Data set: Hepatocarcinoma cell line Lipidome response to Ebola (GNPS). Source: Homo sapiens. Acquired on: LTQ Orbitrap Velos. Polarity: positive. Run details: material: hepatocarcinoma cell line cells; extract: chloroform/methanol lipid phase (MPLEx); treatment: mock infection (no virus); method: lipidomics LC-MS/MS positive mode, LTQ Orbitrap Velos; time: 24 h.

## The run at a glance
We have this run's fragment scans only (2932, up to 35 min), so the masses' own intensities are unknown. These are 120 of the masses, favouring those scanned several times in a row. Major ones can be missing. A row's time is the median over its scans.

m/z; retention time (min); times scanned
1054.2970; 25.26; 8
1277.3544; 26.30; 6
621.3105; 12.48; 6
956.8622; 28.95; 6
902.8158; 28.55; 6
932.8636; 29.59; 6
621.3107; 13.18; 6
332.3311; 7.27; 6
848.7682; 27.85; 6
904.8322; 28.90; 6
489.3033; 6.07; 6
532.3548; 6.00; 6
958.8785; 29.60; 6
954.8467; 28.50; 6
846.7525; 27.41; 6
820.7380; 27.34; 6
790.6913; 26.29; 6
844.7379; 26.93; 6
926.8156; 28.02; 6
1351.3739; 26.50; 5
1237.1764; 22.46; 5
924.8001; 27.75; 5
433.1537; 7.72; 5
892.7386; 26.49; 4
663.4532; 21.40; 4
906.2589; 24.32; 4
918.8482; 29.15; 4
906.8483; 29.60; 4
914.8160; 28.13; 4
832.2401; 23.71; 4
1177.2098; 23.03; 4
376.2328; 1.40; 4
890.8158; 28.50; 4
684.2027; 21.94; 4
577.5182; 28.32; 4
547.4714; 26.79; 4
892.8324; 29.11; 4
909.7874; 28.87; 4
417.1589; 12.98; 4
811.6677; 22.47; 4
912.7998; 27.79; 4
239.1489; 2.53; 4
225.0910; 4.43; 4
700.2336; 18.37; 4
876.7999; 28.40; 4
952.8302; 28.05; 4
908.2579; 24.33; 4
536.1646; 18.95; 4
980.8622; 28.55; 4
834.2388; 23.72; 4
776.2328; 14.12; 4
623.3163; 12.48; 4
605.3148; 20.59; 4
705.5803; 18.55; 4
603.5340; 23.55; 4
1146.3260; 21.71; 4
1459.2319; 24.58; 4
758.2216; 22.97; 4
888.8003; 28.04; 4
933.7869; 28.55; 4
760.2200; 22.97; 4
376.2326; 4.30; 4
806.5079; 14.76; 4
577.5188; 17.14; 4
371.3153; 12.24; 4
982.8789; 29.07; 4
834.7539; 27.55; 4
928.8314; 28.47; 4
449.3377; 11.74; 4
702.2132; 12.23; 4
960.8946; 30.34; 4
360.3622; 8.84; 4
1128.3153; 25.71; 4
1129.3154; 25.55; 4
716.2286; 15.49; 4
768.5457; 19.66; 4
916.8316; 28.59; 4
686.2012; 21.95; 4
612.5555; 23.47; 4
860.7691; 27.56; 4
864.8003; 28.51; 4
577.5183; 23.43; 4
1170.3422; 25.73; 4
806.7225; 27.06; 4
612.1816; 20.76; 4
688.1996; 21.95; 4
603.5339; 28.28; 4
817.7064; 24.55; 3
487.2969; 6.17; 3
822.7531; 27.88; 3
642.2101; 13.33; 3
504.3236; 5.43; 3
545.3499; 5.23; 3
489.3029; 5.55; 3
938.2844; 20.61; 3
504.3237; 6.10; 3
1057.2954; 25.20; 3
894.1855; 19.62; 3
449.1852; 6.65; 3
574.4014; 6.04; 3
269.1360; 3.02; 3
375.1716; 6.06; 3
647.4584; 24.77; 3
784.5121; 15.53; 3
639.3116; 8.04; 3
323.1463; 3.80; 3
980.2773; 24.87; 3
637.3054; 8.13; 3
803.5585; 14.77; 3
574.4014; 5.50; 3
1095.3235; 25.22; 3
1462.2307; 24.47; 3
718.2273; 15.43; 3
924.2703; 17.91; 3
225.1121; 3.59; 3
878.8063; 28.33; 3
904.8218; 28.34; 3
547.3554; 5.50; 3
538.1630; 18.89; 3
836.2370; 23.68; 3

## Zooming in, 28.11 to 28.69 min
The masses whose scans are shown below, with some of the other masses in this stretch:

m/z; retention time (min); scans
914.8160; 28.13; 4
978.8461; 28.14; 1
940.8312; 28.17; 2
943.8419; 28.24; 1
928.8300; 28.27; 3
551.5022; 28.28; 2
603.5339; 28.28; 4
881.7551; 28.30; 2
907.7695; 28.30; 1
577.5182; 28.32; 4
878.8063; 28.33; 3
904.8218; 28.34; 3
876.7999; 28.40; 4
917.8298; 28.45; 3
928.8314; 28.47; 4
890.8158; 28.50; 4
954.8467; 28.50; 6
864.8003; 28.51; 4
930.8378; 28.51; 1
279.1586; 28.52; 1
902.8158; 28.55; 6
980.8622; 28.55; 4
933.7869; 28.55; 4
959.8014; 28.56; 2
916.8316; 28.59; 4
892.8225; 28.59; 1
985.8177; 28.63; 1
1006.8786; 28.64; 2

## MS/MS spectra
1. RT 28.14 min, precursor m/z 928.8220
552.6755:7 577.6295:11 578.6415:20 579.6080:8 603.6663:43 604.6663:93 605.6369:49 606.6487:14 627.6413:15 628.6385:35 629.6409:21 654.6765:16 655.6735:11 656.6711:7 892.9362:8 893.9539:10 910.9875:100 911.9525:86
Composition C59H108NO6+; not identified further. What was isolated is the M+2 isotope of that ion.

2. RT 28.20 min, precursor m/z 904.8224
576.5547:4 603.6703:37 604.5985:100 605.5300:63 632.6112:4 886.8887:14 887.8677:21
Tentative composition C57H108NO6+. What was isolated is the M+2 isotope of that ion.

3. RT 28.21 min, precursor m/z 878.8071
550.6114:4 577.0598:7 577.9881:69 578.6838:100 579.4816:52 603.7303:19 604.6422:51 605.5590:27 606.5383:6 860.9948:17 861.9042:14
Tentative composition C55H106NO6+. What was isolated is the M+2 isotope of that ion.

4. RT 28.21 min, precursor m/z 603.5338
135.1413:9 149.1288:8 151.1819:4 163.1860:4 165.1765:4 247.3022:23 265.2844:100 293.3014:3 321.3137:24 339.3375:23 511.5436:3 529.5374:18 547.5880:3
Tentative composition C39H71O4+.

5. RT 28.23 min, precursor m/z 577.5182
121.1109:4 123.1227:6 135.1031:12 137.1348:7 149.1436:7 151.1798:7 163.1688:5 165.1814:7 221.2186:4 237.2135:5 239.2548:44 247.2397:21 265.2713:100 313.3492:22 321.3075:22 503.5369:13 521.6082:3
Composition C37H69O4+; not identified further. A better scan would help confirm this.

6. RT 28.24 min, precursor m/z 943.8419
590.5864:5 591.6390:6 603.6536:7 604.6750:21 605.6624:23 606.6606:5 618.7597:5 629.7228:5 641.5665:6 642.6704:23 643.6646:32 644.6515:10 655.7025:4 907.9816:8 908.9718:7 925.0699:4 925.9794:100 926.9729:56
Tentative composition C59H111N2O6+. Another ion of the same compound would help confirm this. Some main peaks are unassigned, so the spectrum may be mixed.

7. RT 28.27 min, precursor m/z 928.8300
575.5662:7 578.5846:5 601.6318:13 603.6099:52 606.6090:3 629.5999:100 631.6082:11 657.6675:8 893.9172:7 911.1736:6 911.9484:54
Tentative composition C59H110NO6+.

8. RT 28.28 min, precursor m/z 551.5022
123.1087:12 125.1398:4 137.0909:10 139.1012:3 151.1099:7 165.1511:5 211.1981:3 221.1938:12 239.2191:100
Composition C35H67O4+; not identified further. A better scan would help confirm this.

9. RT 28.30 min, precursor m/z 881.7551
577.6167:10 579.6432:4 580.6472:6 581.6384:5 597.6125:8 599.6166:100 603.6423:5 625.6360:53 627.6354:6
Composition C55H102NaO6+; not identified further. A better scan would help confirm this.

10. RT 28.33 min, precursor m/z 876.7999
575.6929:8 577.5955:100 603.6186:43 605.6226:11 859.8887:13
Composition C55H106NO6+; not identified further. A better scan would help confirm this.

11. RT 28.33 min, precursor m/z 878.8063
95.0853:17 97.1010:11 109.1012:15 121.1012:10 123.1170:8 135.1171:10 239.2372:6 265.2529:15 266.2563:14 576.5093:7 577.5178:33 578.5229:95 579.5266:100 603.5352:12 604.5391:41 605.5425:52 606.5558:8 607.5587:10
Tentative composition C55H106NO6+. What was isolated is the M+2 isotope of that ion.

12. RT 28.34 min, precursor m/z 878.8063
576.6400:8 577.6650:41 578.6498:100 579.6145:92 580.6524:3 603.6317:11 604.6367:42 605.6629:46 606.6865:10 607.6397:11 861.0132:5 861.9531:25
Tentative composition C55H106NO6+. What was isolated is the M+2 isotope of that ion.

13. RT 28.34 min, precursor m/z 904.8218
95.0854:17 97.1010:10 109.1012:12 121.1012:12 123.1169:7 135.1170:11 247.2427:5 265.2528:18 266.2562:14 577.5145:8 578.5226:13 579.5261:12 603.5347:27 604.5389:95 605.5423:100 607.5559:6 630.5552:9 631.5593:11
Composition C57H108NO6+; not identified further. What was isolated is the M+2 isotope of that ion.

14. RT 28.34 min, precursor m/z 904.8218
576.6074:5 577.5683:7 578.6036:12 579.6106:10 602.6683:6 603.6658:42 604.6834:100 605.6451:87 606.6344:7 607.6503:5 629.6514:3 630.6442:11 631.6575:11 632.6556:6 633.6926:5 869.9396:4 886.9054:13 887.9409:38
Tentative composition C57H108NO6+. What was isolated is the M+2 isotope of that ion.

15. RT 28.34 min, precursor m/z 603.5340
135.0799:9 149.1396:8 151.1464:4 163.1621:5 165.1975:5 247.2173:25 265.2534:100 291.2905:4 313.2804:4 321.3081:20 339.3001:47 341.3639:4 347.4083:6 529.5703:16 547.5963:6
Tentative composition C39H71O4+.

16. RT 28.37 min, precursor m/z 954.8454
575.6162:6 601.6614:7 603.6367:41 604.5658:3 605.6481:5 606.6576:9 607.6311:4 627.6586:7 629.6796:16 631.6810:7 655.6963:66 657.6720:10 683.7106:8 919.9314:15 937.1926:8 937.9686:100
Tentative composition C61H112NO6+. A better scan would help confirm this.

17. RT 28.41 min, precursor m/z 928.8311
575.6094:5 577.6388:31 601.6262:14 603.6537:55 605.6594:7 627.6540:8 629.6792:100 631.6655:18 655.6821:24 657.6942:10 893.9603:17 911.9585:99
Tentative composition C59H110NO6+.

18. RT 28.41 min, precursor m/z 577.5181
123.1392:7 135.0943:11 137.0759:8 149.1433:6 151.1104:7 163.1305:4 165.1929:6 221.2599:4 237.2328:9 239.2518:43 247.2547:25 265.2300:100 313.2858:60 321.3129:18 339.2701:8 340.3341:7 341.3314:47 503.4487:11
Composition C37H69O4+; not identified further. A better scan would help confirm this.

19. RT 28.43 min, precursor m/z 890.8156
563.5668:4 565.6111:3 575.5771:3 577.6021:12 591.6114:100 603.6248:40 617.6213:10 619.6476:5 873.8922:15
Tentative composition C56H108NO6+. A better scan would help confirm this.

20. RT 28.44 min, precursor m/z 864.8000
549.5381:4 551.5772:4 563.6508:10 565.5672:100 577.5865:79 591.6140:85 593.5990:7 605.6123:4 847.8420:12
Composition C54H106NO6+; not identified further. A better scan would help confirm this.

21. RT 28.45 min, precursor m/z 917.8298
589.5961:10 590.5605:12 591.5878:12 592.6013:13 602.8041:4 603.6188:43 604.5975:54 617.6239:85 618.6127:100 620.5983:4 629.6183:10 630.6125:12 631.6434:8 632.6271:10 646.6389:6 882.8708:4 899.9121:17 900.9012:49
Tentative composition C57H109N2O6+. Another ion of the same compound would help confirm this.

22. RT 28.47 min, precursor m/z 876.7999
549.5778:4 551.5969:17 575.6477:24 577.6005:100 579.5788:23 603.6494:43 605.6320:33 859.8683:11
Composition C55H106NO6+; not identified further. A better scan would help confirm this.

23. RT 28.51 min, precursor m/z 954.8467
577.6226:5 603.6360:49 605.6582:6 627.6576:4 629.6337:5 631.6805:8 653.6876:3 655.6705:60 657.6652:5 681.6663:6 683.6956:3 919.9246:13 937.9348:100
Tentative composition C61H112NO6+. A better scan would help confirm this. Some main peaks are unassigned, so the spectrum may be mixed.

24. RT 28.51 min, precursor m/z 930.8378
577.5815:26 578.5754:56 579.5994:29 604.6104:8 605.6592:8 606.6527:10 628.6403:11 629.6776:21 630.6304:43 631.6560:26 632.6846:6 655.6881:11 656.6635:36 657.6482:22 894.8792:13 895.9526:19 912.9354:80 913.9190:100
Tentative composition C59H110NO6+. What was isolated is the M+2 isotope of that ion.

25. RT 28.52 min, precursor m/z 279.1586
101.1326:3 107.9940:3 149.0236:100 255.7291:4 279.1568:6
Ion C16H23O4+, likely [M+H]+ of C16H22O4; structure open. Likely class: Benzene and substituted derivatives.
Fragment ions:
  m/z 279.1568 precursor
  m/z 149.0236 C8H5O3+
Ranked candidates for C16H22O4 [M+H]+:
  Diisobutyl phthalate, CC(C)COC(=O)c1ccccc1C(=O)OCC(C)C: 0.27
  Dibutyl phthalate, CCCCOC(=O)c1ccccc1C(=O)OCCCC: 0.07
  Octyl hydrogen phthalate, CCCCCCCCOC(=O)c1ccccc1C(=O)O: 0.07
  none of these: 0.59

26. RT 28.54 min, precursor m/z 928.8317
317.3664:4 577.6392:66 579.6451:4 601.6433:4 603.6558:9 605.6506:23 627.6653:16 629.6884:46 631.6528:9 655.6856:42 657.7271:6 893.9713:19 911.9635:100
Tentative composition C59H110NO6+.

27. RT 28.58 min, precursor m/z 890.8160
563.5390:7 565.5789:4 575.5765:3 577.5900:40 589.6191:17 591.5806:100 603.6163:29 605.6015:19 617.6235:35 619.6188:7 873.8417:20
Tentative composition C56H108NO6+. A better scan would help confirm this.

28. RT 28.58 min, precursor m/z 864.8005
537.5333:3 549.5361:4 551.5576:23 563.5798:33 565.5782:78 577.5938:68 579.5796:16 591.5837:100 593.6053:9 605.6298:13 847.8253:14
Tentative composition C54H106NO6+. A better scan would help confirm this.

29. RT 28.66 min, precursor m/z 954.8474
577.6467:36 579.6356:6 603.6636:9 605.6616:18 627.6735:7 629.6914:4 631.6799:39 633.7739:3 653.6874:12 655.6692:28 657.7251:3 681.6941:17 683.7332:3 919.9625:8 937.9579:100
Composition C61H112NO6+; not identified further. A better scan would help confirm this.

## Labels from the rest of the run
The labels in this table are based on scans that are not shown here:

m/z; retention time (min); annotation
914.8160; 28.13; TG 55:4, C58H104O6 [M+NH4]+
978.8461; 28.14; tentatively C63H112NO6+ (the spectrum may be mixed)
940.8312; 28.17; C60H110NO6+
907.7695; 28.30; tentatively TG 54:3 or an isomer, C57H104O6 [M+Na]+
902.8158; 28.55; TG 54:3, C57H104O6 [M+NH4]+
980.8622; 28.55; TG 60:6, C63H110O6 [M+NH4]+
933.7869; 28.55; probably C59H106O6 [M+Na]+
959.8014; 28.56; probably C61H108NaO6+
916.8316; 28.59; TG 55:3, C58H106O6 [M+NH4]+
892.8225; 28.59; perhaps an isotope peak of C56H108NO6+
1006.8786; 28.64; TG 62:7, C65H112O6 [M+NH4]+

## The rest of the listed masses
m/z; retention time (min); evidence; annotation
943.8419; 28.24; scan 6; tentatively C59H111N2O6+ (the spectrum may be mixed)
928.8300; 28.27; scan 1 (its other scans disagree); perhaps an isotope peak of C59H108NO6+
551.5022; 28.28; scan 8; probably C35H67O4+
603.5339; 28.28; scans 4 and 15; tentatively C39H71O4+
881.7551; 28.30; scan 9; probably C55H102NaO6+
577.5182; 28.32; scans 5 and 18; probably C37H69O4+
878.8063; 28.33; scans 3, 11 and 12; perhaps an isotope peak of C55H106NO6+
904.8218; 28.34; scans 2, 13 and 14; perhaps an isotope peak of C57H108NO6+
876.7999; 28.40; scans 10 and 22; probably C55H106NO6+
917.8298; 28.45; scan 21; tentatively C57H109N2O6+
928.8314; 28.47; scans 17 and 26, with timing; probably [M+NH4]+ of the molecule that gives 933.7869 (C59H106O6)
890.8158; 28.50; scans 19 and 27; tentatively C56H108NO6+
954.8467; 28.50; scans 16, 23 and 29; tentatively C61H112NO6+
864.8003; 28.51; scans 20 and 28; probably C54H106NO6+
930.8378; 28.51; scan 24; perhaps an isotope peak of C59H110NO6+
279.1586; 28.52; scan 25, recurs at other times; probably C16H22O4 [M+H]+ (perhaps background, or a peak's tail)
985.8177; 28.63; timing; probably [M+Na]+ of the molecule that gives 980.8622 (TG 60:6)

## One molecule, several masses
- At 28.55 min, 2 masses probably come from one molecule, TG 60:6 (C63H110O6): 980.8622 [M+NH4]+ and 985.8177 [M+Na]+.
- At 28.55 min, 2 masses probably come from one molecule, C59H106O6: 933.7869 [M+Na]+ and 928.8314 [M+NH4]+.